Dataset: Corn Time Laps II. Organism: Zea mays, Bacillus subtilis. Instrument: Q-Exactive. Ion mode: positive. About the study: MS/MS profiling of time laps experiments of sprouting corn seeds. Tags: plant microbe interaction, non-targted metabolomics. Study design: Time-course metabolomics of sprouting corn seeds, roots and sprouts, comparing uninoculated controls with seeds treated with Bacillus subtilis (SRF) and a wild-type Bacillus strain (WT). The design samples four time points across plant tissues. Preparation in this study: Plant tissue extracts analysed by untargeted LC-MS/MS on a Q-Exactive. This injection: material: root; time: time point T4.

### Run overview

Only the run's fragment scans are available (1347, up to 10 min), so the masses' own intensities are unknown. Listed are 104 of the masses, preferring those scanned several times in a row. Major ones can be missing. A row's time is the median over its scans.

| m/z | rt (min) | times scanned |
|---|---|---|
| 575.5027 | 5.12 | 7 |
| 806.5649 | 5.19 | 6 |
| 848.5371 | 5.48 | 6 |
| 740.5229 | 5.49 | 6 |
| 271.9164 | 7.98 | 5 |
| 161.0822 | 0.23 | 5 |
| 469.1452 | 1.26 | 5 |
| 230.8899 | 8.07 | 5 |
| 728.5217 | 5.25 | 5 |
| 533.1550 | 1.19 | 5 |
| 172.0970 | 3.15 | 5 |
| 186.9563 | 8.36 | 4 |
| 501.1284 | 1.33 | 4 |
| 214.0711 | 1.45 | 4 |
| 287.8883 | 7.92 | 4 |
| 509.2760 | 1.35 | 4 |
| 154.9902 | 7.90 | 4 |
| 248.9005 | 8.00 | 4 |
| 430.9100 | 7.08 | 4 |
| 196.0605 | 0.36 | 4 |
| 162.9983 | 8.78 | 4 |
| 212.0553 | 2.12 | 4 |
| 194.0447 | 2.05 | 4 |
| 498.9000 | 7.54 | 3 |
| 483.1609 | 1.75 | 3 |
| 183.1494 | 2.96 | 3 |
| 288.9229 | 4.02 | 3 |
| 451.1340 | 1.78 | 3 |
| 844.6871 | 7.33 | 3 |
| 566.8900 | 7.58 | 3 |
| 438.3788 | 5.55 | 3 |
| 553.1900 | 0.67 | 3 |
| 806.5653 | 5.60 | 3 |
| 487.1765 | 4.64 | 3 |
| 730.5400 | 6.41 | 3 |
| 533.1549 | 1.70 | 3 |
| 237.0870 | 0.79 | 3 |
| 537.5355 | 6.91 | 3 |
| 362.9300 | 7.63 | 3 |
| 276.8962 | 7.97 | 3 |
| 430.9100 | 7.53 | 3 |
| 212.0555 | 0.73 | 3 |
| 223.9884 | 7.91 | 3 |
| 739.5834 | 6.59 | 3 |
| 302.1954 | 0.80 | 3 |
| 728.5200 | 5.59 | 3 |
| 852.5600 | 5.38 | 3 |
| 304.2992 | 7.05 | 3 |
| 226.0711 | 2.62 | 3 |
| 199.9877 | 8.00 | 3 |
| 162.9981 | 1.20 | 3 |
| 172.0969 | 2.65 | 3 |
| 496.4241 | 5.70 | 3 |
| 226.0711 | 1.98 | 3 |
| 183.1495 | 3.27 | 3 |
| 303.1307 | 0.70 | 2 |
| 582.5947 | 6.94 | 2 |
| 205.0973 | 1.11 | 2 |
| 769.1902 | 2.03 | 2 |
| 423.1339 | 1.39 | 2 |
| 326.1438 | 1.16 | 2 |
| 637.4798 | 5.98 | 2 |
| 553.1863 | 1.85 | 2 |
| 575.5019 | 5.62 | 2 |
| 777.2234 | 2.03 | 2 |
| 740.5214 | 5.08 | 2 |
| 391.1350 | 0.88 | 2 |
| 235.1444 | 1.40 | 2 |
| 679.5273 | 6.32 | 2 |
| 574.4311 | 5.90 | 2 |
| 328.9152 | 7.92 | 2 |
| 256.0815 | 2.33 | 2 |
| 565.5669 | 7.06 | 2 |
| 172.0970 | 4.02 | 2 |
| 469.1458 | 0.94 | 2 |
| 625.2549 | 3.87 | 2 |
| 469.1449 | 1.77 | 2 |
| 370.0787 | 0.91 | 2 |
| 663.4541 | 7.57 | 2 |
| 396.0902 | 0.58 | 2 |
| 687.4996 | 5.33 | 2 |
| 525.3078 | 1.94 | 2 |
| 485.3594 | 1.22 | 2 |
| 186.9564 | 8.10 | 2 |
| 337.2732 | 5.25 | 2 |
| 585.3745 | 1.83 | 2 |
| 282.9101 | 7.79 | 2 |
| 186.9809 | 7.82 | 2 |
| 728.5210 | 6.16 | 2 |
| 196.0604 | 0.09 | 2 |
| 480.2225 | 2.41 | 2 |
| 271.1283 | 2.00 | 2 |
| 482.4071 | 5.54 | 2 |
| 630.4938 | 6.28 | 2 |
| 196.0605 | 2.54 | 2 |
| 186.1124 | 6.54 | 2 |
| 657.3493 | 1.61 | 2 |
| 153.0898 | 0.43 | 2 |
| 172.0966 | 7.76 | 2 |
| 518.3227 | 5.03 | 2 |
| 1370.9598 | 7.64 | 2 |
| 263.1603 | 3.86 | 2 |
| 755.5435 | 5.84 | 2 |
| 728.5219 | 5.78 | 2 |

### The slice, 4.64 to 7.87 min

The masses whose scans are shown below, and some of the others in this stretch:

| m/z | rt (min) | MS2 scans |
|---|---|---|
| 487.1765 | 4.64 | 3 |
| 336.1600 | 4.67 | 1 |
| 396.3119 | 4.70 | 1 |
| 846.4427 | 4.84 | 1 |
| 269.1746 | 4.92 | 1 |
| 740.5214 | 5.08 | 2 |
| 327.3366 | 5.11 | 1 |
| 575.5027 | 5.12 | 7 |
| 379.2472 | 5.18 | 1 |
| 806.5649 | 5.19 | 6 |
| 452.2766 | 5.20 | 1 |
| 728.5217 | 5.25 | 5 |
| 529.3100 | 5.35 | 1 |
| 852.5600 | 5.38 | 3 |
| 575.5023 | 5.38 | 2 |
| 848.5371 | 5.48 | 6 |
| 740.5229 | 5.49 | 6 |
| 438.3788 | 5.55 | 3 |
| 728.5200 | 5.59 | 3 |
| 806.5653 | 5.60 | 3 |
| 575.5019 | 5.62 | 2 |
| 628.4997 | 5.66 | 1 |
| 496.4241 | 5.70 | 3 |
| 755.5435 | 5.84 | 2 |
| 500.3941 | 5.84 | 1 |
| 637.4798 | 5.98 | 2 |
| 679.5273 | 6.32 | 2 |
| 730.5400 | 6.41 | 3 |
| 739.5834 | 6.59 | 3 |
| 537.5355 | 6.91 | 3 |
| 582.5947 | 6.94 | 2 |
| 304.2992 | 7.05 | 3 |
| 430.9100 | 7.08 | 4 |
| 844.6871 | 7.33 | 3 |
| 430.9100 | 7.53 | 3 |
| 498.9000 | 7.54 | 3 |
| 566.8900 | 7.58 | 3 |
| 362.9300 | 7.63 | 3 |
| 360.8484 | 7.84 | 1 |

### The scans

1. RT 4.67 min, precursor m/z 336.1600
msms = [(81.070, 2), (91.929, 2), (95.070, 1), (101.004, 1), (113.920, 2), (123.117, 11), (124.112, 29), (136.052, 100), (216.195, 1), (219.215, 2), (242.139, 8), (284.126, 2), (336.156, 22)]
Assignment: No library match. No formula scored well. Low-mass fragments fit 124.112 C8H14N+, 123.117 C9H15+.

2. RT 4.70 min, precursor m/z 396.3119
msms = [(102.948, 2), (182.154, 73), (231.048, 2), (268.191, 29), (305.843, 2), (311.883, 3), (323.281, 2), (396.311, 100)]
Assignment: Tentative composition C23H42NO4+. (p = 0.66).
Annotated peaks:
182.154: C11H20NO+
268.191: C15H26NO3+
396.311: C23H42NO4+ (precursor)

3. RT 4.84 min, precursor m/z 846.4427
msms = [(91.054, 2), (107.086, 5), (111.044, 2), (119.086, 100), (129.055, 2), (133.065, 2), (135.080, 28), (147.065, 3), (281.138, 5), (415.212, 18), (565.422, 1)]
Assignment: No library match. No formula scored well. Low-mass fragments fit 119.086 C9H11+, 107.086 C8H11+.

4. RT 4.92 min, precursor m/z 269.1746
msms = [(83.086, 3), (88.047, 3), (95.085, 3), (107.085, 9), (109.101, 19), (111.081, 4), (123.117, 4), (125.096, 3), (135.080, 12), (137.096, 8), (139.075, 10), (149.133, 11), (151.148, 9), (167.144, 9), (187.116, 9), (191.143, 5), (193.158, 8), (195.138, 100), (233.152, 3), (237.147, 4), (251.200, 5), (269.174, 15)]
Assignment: Ion C15H25O4+, likely [M+H]+ of C15H24O4; structure open. (p = 0.90).
Annotated peaks:
107.085: C8H11+
109.101: C8H13+
135.080: C9H11O+
137.096: C9H13O+
139.075: C8H11O2+
149.133: C11H17+
151.148: C11H19+
167.144: C11H19O+
191.143: C13H19O+ (C2H6O3 lost)
193.158: C13H21O+ (C2H4O3 lost)
195.138: C12H19O2+ (C3H6O2 lost)
269.174: C15H25O4+ (precursor)

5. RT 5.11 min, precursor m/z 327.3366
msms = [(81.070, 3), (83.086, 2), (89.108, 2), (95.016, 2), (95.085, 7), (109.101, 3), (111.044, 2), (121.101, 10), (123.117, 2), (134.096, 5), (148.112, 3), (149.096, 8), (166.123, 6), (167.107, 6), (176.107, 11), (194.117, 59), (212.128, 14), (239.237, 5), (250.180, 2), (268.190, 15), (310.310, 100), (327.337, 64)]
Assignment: Ion C20H43N2O+, likely [M+H]+ of C20H42N2O; structure open. (p = 0.91). Class: Fatty Acyls.
Annotated peaks:
95.085: C7H11+
121.101: C9H13+
239.237: C16H31O+ (C4H12N2 lost)
310.310: C20H40NO+ (NH3 lost)
327.337: C20H43N2O+ (precursor)

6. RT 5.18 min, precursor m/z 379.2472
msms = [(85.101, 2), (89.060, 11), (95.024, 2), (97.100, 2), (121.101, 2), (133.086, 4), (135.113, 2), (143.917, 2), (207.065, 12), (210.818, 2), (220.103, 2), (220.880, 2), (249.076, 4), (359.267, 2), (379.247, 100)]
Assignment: Tentative composition C22H35O5+. (p = 0.61).
Annotated peaks:
85.101: C6H13+
121.101: C9H13+
207.065: C11H11O4+
379.247: C22H35O5+ (precursor)

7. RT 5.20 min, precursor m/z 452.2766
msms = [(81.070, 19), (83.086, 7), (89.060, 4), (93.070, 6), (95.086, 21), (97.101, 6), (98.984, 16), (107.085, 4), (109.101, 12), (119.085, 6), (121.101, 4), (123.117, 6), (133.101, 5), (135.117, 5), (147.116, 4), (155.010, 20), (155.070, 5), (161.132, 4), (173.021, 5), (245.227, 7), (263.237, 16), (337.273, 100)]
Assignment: Composition C21H43NO7P+; not identified further. (p = 0.99). Class: Glycerophospholipids.
Annotated peaks:
81.070: C6H9+
83.086: C6H11+
93.070: C7H9+
95.086: C7H11+
97.101: C7H13+
98.984: H4O4P+
107.085: C8H11+
109.101: C8H13+
119.085: C9H11+
121.101: C9H13+
123.117: C9H15+
133.101: C10H13+
135.117: C10H15+
155.010: C3H8O5P+
155.070: C8H11O3+
161.132: C12H17+
173.021: C3H10O6P+
245.227: C18H29+
263.237: C18H31O+

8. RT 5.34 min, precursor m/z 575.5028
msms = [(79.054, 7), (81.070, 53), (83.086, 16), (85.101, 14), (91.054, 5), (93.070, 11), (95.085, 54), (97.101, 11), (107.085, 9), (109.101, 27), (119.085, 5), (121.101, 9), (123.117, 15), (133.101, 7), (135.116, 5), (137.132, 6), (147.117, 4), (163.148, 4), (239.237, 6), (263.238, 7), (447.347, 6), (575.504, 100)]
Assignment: Precursor ion composition C37H67O4+; no structure assigned.
Annotated peaks:
79.054: C6H7+
81.070: C6H9+
83.086: C6H11+
85.101: C6H13+
91.054: C7H7+
93.070: C7H9+
95.085: C7H11+
97.101: C7H13+
107.085: C8H11+
109.101: C8H13+
119.085: C9H11+
121.101: C9H13+
123.117: C9H15+
133.101: C10H13+
135.116: C10H15+
137.132: C10H17+
147.117: C11H15+
163.148: C12H19+
239.237: C16H31O+
263.238: C18H31O+
447.347: C28H47O4+
575.504: C37H67O4+ (precursor)

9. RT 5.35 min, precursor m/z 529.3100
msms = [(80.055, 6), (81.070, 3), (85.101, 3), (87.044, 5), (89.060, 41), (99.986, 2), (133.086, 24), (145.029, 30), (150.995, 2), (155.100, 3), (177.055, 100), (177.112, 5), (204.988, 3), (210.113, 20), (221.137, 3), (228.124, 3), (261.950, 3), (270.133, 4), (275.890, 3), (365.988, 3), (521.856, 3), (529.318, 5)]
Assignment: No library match. No formula scored well. Low-mass fragments fit 133.086 C6H13O3+, 89.060 C4H9O2+, 87.044 C4H7O2+.

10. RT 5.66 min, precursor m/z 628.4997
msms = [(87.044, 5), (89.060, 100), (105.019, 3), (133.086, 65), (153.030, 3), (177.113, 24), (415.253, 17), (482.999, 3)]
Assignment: [M+NH4]+ of C32H66O10; a weak lead is CCCCCCCCCCCCCCOCCOCCOCCOCCOCCOCCOCCOCCOCCO or something close to it. (p = 0.66). Class: Organooxygen compounds.
Annotated peaks:
87.044: C4H7O2+
89.060: C4H9O2+
133.086: C6H13O3+
177.113: C8H17O4+
415.253: C18H39O10+

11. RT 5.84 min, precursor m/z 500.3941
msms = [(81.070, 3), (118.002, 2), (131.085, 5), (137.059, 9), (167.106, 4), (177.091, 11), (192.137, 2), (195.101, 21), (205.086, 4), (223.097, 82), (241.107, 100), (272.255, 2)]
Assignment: Precursor ion composition C28H54NO6+; no structure assigned.
Annotated peaks:
131.085: C10H11+
137.059: C8H9O2+
167.106: C10H15O2+
177.091: C11H13O2+
195.101: C11H15O3+
205.086: C12H13O3+
223.097: C12H15O4+
241.107: C12H17O5+

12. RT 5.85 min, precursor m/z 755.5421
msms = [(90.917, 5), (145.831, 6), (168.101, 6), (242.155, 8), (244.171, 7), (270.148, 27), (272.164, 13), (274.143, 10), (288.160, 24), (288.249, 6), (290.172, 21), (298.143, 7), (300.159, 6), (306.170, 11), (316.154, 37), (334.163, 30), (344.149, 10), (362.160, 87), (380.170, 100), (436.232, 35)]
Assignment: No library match. Formula candidates: C41H75N2O10+, score 0.14.

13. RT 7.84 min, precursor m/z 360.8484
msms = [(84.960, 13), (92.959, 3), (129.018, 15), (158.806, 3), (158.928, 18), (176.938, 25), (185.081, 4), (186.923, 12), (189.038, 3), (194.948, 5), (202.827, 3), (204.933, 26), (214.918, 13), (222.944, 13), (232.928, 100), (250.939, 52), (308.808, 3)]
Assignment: Reads as inorganic or metal-containing ion. (p = 0.80)

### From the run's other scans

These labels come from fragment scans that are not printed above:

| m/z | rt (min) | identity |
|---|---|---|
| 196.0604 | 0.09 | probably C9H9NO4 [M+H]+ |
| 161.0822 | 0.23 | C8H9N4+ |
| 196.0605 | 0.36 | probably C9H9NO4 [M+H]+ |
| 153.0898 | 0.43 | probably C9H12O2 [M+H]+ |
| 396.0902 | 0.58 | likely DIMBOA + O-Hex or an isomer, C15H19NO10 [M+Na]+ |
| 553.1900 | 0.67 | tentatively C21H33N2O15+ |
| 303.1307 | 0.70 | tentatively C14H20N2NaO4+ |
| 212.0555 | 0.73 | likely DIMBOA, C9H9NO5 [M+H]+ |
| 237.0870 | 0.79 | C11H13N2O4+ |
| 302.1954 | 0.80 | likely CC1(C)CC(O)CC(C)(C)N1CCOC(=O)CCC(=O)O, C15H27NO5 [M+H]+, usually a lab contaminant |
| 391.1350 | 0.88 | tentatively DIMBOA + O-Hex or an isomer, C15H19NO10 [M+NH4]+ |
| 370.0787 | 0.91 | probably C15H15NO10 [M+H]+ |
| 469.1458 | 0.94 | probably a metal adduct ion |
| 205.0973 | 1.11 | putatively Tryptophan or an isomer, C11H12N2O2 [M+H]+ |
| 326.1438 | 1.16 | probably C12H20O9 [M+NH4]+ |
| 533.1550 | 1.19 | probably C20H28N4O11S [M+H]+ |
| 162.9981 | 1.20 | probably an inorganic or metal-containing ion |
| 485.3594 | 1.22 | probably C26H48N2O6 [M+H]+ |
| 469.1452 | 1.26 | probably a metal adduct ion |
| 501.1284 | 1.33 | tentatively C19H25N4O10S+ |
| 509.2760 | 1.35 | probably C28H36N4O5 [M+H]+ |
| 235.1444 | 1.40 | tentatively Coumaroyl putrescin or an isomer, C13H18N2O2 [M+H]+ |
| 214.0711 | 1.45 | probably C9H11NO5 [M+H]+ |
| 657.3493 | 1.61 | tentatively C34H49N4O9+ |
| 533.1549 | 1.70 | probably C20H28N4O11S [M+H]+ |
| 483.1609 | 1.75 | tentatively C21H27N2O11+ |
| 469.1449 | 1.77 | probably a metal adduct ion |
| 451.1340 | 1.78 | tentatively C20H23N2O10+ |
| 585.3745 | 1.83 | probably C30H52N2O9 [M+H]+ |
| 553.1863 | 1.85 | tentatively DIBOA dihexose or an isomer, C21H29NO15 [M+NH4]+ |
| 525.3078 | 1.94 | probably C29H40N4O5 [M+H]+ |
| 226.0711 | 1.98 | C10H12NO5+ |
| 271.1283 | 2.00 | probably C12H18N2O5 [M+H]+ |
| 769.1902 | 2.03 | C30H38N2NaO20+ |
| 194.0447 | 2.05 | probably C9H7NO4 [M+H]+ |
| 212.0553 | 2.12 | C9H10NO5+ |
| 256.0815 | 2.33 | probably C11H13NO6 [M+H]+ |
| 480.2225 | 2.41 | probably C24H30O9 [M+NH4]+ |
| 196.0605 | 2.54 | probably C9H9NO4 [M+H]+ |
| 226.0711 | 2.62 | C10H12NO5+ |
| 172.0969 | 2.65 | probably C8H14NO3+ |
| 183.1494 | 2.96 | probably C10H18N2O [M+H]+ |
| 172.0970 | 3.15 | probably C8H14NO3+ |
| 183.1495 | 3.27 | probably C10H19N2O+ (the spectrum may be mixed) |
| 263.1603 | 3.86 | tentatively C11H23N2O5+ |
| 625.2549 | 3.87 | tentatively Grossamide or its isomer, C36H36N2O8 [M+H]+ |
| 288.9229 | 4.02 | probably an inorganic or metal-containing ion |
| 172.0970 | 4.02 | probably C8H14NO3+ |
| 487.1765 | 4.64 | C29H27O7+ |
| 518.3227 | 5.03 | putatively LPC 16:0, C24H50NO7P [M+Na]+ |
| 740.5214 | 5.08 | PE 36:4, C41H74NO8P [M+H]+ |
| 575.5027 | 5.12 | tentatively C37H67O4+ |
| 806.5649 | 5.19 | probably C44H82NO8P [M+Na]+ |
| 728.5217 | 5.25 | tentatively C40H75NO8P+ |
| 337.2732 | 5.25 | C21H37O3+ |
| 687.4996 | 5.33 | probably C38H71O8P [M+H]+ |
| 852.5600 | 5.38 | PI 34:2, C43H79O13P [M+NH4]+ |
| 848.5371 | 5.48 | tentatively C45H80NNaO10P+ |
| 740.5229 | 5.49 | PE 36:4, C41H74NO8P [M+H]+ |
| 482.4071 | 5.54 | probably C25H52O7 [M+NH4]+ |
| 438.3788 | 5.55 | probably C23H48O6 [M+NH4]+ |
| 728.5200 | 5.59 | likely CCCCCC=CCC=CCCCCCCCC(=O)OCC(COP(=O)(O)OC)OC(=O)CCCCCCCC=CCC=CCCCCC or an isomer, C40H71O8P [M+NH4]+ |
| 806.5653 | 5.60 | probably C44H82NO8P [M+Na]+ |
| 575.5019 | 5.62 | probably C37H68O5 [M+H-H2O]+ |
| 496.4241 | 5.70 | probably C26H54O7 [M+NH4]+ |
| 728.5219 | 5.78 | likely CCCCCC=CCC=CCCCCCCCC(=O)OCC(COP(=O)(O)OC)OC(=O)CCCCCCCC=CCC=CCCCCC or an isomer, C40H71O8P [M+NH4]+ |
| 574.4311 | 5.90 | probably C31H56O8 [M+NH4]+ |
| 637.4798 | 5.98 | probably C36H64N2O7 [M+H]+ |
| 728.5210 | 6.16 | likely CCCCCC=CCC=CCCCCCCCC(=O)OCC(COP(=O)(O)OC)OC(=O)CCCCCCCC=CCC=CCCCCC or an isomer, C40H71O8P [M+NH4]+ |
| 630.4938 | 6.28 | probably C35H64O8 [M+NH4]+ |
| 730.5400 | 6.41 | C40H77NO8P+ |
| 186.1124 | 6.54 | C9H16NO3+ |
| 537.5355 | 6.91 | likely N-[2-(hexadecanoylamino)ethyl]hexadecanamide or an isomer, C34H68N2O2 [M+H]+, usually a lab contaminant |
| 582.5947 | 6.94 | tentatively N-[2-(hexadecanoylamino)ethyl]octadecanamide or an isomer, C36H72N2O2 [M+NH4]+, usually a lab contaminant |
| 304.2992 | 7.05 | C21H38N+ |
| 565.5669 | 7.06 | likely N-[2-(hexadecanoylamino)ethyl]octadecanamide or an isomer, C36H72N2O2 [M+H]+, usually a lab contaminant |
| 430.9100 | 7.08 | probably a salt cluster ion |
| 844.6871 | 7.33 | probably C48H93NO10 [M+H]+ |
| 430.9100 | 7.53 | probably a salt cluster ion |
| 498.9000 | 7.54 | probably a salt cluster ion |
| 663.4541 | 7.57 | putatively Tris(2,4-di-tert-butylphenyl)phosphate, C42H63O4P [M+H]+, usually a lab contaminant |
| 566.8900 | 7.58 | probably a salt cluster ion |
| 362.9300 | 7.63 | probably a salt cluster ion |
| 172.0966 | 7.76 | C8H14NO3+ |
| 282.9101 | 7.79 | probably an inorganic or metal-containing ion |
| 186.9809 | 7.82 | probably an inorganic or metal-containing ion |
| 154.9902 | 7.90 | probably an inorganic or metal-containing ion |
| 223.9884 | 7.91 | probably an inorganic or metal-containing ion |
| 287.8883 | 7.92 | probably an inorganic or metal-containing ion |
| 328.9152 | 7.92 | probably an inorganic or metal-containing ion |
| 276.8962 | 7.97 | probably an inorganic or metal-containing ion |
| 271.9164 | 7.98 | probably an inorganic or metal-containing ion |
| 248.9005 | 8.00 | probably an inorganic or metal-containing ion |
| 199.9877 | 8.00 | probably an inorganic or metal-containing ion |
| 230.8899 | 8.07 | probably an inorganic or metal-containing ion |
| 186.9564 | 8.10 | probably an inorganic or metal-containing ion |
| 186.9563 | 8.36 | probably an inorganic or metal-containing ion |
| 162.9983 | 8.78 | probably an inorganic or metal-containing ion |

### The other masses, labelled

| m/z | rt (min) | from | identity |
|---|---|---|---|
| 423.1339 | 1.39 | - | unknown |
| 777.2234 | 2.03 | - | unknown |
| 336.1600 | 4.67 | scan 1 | unknown |
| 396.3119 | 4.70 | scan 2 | tentatively C23H42NO4+ |
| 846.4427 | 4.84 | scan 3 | unknown |
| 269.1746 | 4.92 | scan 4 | probably C15H24O4 [M+H]+ |
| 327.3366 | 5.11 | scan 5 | probably C20H42N2O [M+H]+ |
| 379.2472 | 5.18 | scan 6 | tentatively C22H35O5+ |
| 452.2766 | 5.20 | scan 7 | C21H43NO7P+ |
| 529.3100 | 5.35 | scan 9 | unknown |
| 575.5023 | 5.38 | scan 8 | C37H67O4+ |
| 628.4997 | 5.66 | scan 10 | tentatively CCCCCCCCCCCCCCOCCOCCOCCOCCOCCOCCOCCOCCOCCO or an isomer, C32H66O10 [M+NH4]+, usually a lab contaminant |
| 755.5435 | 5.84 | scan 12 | unknown |
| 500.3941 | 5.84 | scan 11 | C28H54NO6+ |
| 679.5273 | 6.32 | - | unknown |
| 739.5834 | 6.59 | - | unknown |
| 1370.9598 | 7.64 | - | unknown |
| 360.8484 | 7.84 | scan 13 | probably an inorganic or metal-containing ion |